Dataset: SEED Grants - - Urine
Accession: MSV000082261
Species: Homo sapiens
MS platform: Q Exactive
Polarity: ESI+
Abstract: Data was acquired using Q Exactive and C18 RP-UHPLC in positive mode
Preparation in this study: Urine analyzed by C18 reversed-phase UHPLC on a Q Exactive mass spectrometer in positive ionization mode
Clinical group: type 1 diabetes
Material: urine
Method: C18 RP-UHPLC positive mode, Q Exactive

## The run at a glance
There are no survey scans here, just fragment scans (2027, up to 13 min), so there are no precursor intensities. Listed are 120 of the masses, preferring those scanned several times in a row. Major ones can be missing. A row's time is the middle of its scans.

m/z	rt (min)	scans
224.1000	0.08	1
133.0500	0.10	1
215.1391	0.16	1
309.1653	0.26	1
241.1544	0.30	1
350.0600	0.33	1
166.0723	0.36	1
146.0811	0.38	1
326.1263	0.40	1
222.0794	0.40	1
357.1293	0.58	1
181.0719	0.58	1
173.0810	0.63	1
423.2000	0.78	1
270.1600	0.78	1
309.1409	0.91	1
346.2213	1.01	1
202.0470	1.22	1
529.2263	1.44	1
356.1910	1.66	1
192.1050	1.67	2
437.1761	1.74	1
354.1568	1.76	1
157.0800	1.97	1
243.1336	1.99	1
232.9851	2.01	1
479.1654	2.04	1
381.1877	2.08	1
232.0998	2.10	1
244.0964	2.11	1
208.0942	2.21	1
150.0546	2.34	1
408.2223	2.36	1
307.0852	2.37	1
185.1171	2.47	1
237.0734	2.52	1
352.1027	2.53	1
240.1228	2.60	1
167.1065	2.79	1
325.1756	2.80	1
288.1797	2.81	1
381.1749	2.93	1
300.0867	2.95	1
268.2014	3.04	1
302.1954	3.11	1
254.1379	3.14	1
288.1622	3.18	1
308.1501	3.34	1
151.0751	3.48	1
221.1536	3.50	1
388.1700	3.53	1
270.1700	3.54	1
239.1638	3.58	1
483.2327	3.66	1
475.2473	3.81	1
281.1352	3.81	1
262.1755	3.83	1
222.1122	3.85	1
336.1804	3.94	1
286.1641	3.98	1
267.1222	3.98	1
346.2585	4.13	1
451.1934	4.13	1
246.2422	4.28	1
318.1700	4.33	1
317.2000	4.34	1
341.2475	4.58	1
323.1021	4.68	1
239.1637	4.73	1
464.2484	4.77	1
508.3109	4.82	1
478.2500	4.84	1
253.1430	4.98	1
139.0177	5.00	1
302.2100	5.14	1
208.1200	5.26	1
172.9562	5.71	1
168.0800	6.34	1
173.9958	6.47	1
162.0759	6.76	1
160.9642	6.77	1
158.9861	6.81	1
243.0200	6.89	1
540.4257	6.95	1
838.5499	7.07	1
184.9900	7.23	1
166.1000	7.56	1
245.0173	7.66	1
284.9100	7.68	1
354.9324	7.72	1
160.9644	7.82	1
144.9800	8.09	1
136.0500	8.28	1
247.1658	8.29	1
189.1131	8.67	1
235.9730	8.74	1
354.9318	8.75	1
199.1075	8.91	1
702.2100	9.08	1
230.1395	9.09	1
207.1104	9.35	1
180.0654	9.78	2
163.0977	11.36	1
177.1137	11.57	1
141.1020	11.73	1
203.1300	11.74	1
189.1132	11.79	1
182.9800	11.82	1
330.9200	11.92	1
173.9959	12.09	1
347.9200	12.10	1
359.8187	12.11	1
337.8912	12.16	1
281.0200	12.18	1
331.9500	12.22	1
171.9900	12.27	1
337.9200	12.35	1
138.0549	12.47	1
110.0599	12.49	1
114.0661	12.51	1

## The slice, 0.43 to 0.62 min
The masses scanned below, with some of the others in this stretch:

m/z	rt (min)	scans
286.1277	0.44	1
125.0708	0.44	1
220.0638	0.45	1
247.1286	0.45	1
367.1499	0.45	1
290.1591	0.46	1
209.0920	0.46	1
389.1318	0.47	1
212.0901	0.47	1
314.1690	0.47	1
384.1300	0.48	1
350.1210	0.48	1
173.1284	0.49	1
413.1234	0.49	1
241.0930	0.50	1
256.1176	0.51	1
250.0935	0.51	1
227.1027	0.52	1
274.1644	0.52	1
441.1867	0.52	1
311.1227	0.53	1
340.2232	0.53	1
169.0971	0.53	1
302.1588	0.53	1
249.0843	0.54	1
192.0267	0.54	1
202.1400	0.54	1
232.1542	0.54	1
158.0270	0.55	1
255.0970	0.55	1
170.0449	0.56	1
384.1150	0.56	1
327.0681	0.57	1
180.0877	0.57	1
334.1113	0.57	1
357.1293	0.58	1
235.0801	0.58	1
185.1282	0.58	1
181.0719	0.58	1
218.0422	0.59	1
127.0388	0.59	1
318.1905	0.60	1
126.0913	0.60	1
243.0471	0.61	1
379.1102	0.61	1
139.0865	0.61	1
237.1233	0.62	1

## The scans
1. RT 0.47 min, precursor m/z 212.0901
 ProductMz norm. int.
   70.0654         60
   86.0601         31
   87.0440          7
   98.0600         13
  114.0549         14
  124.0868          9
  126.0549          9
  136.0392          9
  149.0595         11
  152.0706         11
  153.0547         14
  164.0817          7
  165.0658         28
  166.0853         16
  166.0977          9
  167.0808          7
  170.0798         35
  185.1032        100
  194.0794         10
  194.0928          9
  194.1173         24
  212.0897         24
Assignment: Tentative composition C10H14NO4+.

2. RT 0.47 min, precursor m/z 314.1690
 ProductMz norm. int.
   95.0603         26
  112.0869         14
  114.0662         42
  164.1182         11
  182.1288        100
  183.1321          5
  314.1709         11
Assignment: C14H24N3O5+; most likely C14H23N3O5 as [M+H]+. No structure assigned.
Annotated peaks:
- 95.0603 C5H7N2+
- 112.0869 C5H10N3+
- 114.0662 C4H8N3O+
- 164.1182 C9H14N3+
- 182.1288 C9H16N3O+
- 314.1709 C14H24N3O5+ (precursor)

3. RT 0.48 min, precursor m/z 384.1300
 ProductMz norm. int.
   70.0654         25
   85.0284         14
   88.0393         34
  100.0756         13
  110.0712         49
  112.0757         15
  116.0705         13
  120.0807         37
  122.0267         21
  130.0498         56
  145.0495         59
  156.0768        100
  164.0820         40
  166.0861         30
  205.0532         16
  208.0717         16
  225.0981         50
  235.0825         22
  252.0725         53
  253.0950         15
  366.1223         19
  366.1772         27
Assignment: Tentative formulas, best first: C18H18N5O5+, score 0.54. If right, neutral C18H17N5O5, [M+H]+. Under C18H18N5O5+: assigned product ions: 252.0725 C9H10N5O4+, 235.0825 C10H11N4O3+, 225.0981 C9H13N4O3+, 208.0717 C9H10N3O3+, 166.0861 C9H12NO2+, 164.0820 C8H10N3O+, 156.0768 C6H10N3O2+, 145.0495 C6H9O4+, 130.0498 C5H8NO3+, 120.0807 C8H10N+, 116.0705 C5H10NO2+, 110.0712 C5H8N3+, 100.0756 C5H10NO+, 88.0393 C3H6NO2+, 85.0284 C4H5O2+, 70.0654 C4H8N+.

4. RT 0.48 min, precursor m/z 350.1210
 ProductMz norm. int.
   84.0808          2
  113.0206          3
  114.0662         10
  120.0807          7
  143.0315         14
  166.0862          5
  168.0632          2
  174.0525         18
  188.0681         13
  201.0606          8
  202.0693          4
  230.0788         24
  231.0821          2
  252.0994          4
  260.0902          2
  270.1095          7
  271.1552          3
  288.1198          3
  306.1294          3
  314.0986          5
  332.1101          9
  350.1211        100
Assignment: C15H21NNaO7+; most likely C15H21NO7 as [M+Na]+. No structure assigned. Likely class: Carboxylic acids and derivatives.
Annotated peaks:
- 84.0808 C5H10N+
- 113.0206 C3H6NaO3+
- 120.0807 C8H10N+
- 143.0315 C4H8NaO4+
- 166.0862 C9H12NO2+
- 168.0632 C6H11NNaO3+
- 174.0525 C8H9NNaO2+
- 188.0681 C9H11NNaO2+
- 202.0693 C6H13NNaO5+
- 230.0788 C11H13NNaO3+
- 260.0902 C12H15NNaO4+
- 270.1095 C14H17NNaO3+
- 288.1198 C14H19NNaO4+
- 332.1101 C15H19NNaO6+
- 350.1211 C15H21NNaO7+ (precursor)

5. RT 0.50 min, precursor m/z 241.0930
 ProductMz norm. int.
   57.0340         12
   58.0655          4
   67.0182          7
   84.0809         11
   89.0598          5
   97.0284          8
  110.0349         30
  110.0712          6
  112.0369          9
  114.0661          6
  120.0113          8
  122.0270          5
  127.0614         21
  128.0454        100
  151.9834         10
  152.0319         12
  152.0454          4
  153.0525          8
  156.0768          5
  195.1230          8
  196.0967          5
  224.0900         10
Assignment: Composition C9H13N4O4+; not identified further.
Annotated peaks:
- 57.0340 C3H5O+
- 58.0655 C3H8N+
- 67.0182 C4H3O+
- 84.0809 C5H10N+
- 89.0598 C4H9O2+
- 97.0284 C5H5O2+
- 110.0349 C4H4N3O+
- 110.0712 C5H8N3+
- 114.0661 C4H8N3O+
- 127.0614 C4H7N4O+
- 128.0454 C4H6N3O2+
- 152.0319 C5H4N4O2+•
- 152.0454 C6H6N3O2+
- 156.0768 C6H10N3O2+
- 224.0900 C9H12N4O3+•

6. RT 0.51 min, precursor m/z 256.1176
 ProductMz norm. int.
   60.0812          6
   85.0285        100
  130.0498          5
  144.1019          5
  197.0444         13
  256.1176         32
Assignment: Composition C12H18NO5+; not identified further.
Annotated peaks:
- 60.0812 C3H10N+
- 85.0285 C4H5O2+
- 130.0498 C5H8NO3+
- 144.1019 C7H14NO2+
- 197.0444 C9H9O5+
- 256.1176 C12H18NO5+ (precursor)

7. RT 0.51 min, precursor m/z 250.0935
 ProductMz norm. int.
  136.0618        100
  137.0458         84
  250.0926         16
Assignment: C10H12N5O3+; most likely C10H11N5O3 as [M+H]+. No structure assigned.
Ranked candidates for C10H11N5O3 [M+H]+:
- Nc1ncnc2c1ncn2C1OC(CO)C2OC21, p=0.11
- Nc1ncnc2c1ncn2C1C=C(O)C(CO)O1 (in silico), p=0.07
- Nc1ncnc2c1ncn2C1OC(CO)=CC1O, p=0.06
- 2-(6-aminopurin-9-yl)-5-methylideneoxolane-3,4-diol, C=C1OC(n2cnc3c(N)ncnc32)C(O)C1O, p=0.03
- none of these, p=0.73
Annotated peaks:
- 136.0618 C5H6N5+
- 137.0458 C5H5N4O+
- 250.0926 C10H12N5O3+ (precursor)

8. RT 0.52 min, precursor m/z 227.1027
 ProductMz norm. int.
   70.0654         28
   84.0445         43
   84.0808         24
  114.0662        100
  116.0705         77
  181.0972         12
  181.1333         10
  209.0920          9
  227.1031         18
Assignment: C10H15N2O4+; most likely C10H14N2O4 as [M+H]+. No structure assigned. Likely class: Carboxylic acids and derivatives.
Annotated peaks:
- 70.0654 C4H8N+
- 84.0445 C4H6NO+
- 84.0808 C5H10N+
- 116.0705 C5H10NO2+
- 181.0972 C9H13N2O2+
- 209.0920 C10H13N2O3+
- 227.1031 C10H15N2O4+ (precursor)

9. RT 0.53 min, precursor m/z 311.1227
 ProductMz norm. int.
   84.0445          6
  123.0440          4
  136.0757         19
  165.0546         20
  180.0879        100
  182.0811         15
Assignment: C14H18N2O6, seen as [M+H]+; assigned to Glutamyltyrosine, NC(CCC(=O)NC(Cc1ccc(O)cc1)C(=O)O)C(=O)O.

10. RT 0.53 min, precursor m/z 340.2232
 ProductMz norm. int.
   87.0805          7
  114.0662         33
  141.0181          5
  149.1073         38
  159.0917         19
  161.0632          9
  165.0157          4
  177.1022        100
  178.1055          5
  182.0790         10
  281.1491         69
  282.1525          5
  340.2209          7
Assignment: Tentative formulas, best first: C17H30N3O4+, score 0.20. Mass differences fit C3H9N to 281.1491. Small ions: 149.1073 C9H13N2+, 114.0662 C4H8N3O+, 87.0805 C5H11O+.

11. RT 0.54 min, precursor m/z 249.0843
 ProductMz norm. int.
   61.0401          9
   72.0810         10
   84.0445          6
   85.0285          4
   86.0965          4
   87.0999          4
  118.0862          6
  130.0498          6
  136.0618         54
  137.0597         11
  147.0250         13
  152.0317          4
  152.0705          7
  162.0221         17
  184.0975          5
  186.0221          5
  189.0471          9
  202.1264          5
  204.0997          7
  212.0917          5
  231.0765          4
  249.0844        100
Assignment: Elutes with scan 8, and together they fit one molecule, C10H14N2O4, as [M+H]+ there and [M+Na]+ here. So this ion is probably C10H14N2NaO4+.

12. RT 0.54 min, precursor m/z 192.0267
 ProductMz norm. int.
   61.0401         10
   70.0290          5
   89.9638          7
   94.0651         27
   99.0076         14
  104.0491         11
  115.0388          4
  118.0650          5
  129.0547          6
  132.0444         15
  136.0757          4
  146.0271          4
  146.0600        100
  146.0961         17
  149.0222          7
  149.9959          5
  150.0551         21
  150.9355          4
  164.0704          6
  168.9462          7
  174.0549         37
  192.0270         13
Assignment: Tentative composition C7H7NNaO4+. This ion alone may not settle the call. Some main peaks are unassigned, so the spectrum may be mixed.

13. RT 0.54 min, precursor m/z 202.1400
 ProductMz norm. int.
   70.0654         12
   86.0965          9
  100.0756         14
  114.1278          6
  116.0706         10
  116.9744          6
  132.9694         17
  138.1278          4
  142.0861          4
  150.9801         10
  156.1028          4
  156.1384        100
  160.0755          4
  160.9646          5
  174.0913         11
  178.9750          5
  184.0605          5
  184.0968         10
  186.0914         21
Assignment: Unknown.

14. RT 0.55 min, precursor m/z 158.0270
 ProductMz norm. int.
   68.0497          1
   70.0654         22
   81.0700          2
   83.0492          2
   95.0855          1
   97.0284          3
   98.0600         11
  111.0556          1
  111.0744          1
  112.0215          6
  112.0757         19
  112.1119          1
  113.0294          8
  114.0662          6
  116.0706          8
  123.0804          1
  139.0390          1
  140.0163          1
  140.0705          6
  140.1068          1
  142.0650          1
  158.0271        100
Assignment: Tentative composition C6H8NO2S+.
Ranked candidates for C6H7NO2S [M+H]+:
- Cc1ncsc1CC(=O)O, p=0.21
- none of these, p=0.79
Annotated peaks:
- 68.0497 C4H6N+
- 70.0654 C4H8N+
- 83.0492 C5H7O+
- 97.0284 C5H5O2+
- 98.0600 C5H8NO+
- 112.0215 C5H6NS+
- 140.0163 C6H6NOS+
- 158.0271 C6H8NO2S+ (precursor)

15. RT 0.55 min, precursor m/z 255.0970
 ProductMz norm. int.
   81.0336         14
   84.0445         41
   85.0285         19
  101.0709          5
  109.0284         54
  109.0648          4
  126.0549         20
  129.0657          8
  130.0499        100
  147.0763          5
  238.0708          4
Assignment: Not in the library, but it fragments like a known compound (CC=CC=CC(=O)NC(CCC(N)=O)C(=O)O) offset by +13.9793 = +O -H2. 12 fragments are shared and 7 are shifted. So [M+H]+ of C11H14N2O5. Suggests CH2 oxidized to a carbonyl. The formula is firmer than the structure.
Annotated peaks:
- 81.0336 C5H5O+
- 84.0445 C4H6NO+
- 85.0285 C4H5O2+
- 101.0709 C4H9N2O+
- 109.0284 C6H5O2+
- 109.0648 C7H9O+
- 126.0549 C6H8NO2+
- 129.0657 C5H9N2O2+
- 130.0499 C5H8NO3+
- 147.0763 C5H11N2O3+
- 238.0708 C11H12NO5+

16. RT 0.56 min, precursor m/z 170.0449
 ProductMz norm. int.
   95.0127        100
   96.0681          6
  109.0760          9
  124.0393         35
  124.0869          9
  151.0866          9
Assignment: [M+H]+ of C7H7NO4; best candidate, uncertain: N-(2-furoyl)glycine, O=C(O)CNC(=O)c1ccco1. This scan alone may not settle the call.
Ranked candidates for C7H7NO4 [M+H]+:
- N-(2-furoyl)glycine, O=C(O)CNC(=O)c1ccco1, p=0.55
- none of these, p=0.45
Annotated peaks:
- 95.0127 C5H3O2+
- 124.0393 C6H6NO2+

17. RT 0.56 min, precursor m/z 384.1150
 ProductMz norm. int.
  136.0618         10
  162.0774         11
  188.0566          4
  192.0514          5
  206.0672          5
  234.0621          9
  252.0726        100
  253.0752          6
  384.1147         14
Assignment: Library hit: S-N6-succinyladenosine; C14H17N5O8; [M+H]+; C1(CO)OC(n2cnc3c(NC(CC(=O)O)C(=O)O)ncnc32)C(O)C1O. Belongs to Purine nucleosides.
Annotated peaks:
- 136.0618 C5H6N5+ protonated adenine
- 162.0774 C7H8N5+
- 188.0566 C8H6N5O+
- 192.0514 C7H6N5O2+
- 206.0672 C8H8N5O2+
- 234.0621 C9H8N5O3+
- 252.0726 C9H10N5O4+ (*n1cnc2c(NC(CC(=O)O)C(=O)O)ncnc21)
- 384.1147 C14H18N5O8+ (precursor)

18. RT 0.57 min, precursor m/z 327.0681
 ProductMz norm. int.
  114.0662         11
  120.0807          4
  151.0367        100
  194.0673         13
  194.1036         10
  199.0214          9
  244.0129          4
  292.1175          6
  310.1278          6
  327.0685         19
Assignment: C12H16NaO9+; most likely C12H16O9 as [M+Na]+. No structure assigned. Likely class: Organooxygen compounds.
Ranked candidates for C12H16O9 [M+Na]+:
- CC1=C(OC2OC(C(=O)O)C(O)C(O)C2O)C(=O)C(C)O1 (in silico), p=0.11
- none of these, p=0.89
Annotated peaks:
- 151.0367 C6H8NaO3+
- 199.0214 C6H8NaO6+
- 327.0685 C12H16NaO9+ (precursor)

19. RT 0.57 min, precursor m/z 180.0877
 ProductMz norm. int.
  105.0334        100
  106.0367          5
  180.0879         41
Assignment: C7H10N5O+; most likely C7H9N5O as [M+H]+. No structure assigned.

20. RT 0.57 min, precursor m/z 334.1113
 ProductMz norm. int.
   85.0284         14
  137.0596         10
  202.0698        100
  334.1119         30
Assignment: C12H17N5NaO5+; most likely C12H17N5O5 as [M+Na]+. No structure assigned.
Ranked candidates for C12H17N5O5 [M+Na]+:
- N2,N2-Dimethylguanosine, CN(C)c1nc2c(ncn2C2OC(CO)C(O)C2O)c(=O)[nH]1, p=0.23
- none of these, p=0.77
Annotated peaks:
- 85.0284 C4H5O2+
- 137.0596 C8H9O2+
- 202.0698 C7H9N5NaO+
- 334.1119 C12H17N5NaO5+ (precursor)

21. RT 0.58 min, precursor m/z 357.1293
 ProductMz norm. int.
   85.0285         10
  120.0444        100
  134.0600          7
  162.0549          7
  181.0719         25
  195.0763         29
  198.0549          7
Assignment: C15H21N2O8+; most likely C15H20N2O8 as [M+H]+. No structure assigned. Likely class: Carboxylic acids and derivatives.
Ranked candidates for C15H20N2O8 [M+H]+:
- O=C(O)CNC(=O)c1ccccc1NC1OC(CO)C(O)C(O)C1O (in silico), p=0.13
- O=C(O)CNC(=O)c1ccc(NC2OC(CO)C(O)C(O)C2O)cc1 (in silico), p=0.03
- none of these, p=0.84
Annotated peaks:
- 85.0285 C4H5O2+
- 120.0444 C7H6NO+
- 134.0600 C8H8NO+
- 162.0549 C9H8NO2+
- 195.0763 C9H11N2O3+
- 198.0549 C12H8NO2+

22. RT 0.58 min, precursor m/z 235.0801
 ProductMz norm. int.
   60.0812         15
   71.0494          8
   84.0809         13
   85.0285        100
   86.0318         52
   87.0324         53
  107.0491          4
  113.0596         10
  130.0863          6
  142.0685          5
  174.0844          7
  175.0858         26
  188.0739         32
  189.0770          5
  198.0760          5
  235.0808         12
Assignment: [M+Na]+ of C8H12N4O3; best candidate, uncertain: CN(C=O)c1c(N)n(C)c(=O)n(C)c1=O. Likely class: Diazines. This ion alone may not settle the call.
Annotated peaks:
- 60.0812 C3H10N+
- 71.0494 C4H7O+
- 84.0809 C5H10N+
- 85.0285 C4H5O2+
- 113.0596 C6H9O2+
- 130.0863 C6H12NO2+
- 235.0808 C8H12N4NaO3+ (precursor)

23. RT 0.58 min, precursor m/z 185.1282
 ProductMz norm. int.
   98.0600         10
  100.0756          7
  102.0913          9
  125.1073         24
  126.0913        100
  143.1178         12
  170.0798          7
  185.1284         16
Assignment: Composition C9H17N2O2+; not identified further.
Annotated peaks:
- 98.0600 C5H8NO+
- 100.0756 C5H10NO+
- 102.0913 C5H12NO+
- 125.1073 C7H13N2+
- 126.0913 C7H12NO+
- 143.1178 C7H15N2O+
- 185.1284 C9H17N2O2+ (precursor)

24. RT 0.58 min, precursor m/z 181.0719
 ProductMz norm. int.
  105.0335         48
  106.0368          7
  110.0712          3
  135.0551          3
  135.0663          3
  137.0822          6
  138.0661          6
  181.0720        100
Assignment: Composition C7H9N4O2+; not identified further.

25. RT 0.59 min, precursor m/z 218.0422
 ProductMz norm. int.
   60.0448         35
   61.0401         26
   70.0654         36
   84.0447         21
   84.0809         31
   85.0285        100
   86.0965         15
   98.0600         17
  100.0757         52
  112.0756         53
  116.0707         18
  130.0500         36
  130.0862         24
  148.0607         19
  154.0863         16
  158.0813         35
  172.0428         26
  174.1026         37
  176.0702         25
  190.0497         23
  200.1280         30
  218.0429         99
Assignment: Composition C9H9NNaO4+; not identified further. This ion alone may not settle the call.

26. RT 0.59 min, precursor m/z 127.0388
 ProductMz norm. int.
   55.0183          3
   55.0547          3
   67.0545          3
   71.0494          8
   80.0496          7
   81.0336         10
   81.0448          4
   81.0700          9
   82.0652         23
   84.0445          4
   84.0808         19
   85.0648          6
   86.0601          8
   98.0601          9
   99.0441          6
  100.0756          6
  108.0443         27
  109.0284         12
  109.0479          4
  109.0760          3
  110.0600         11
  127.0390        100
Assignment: Mass differences fit H2O to 109.0284, CO to 99.0441, CH2O2 to 81.0336. Small ions: 109.0284 C6H5O2+, 99.0441 C5H7O2+, 81.0448 C4H5N2+, 81.0336 C5H5O+, 71.0494 C4H7O+, 67.0545 C5H7+, 55.0547 C4H7+, 55.0183 C3H3O+.

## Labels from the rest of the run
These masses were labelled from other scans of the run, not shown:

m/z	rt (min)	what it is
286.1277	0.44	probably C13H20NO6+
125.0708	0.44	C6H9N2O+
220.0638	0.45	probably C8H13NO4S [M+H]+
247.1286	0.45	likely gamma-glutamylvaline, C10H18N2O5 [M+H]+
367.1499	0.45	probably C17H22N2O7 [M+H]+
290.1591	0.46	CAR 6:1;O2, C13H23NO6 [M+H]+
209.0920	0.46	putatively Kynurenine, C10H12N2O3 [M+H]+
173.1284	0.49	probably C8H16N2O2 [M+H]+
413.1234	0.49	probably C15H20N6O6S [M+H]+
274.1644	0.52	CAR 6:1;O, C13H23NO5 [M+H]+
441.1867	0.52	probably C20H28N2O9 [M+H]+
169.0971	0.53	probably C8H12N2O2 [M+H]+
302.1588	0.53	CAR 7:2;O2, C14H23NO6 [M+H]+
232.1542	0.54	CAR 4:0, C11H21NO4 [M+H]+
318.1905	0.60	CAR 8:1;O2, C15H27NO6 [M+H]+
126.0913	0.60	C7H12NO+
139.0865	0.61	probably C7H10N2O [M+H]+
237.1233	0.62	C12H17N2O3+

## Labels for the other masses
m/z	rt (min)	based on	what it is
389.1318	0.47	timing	probably [M+Na]+ of the molecule that gives 367.1499 (C17H22N2O7)
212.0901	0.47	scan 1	tentatively C10H14NO4+
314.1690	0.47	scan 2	probably C14H23N3O5 [M+H]+
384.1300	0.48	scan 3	unlabelled
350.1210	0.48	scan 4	probably C15H21NO7 [M+Na]+
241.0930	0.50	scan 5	C9H13N4O4+
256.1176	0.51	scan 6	C12H18NO5+
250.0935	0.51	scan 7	probably C10H11N5O3 [M+H]+
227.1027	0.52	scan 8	probably C10H14N2O4 [M+H]+
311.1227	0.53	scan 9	likely Glutamyltyrosine, C14H18N2O6 [M+H]+
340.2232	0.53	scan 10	unlabelled
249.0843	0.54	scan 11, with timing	probably [M+Na]+ of the molecule that gives 227.1027 (C10H14N2O4)
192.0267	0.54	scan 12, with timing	probably [M+Na]+ of the molecule that gives 170.0449 (tentatively N-(2-furoyl)glycine)
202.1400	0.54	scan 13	unlabelled
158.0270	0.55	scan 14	tentatively C6H8NO2S+
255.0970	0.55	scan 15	probably C11H14N2O5 [M+H]+
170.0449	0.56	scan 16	tentatively N-(2-furoyl)glycine, C7H7NO4 [M+H]+
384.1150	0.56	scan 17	putatively S-N6-succinyladenosine, C14H17N5O8 [M+H]+
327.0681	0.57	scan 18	probably C12H16O9 [M+Na]+
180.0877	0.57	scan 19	probably C7H9N5O [M+H]+
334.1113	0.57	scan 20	probably C12H17N5O5 [M+Na]+
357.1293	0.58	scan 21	probably C15H20N2O8 [M+H]+
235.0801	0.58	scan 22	tentatively CN(C=O)c1c(N)n(C)c(=O)n(C)c1=O, C8H12N4O3 [M+Na]+
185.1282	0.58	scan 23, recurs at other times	C9H17N2O2+ (perhaps background, or a peak's tail)
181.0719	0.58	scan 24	probably C7H9N4O2+
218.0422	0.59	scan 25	probably C9H9NNaO4+
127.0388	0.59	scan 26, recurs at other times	unlabelled (perhaps background, or a peak's tail)
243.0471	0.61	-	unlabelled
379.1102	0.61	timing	probably [M+Na]+ of the molecule that gives 357.1293 (C15H20N2O8)

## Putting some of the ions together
- At 0.45 min, 2 masses probably come from one molecule, C17H22N2O7: 367.1499 [M+H]+ and 389.1318 [M+Na]+.
- At 0.52 min, 2 masses probably come from one molecule, C10H14N2O4: 227.1027 [M+H]+ and 249.0843 [M+Na]+.
- At 0.56 min, 2 masses probably come from one molecule, tentatively N-(2-furoyl)glycine (C7H7NO4): 170.0449 [M+H]+ and 192.0267 [M+Na]+.
- At 0.58 min, 2 masses probably come from one molecule, C15H20N2O8: 357.1293 [M+H]+ and 379.1102 [M+Na]+.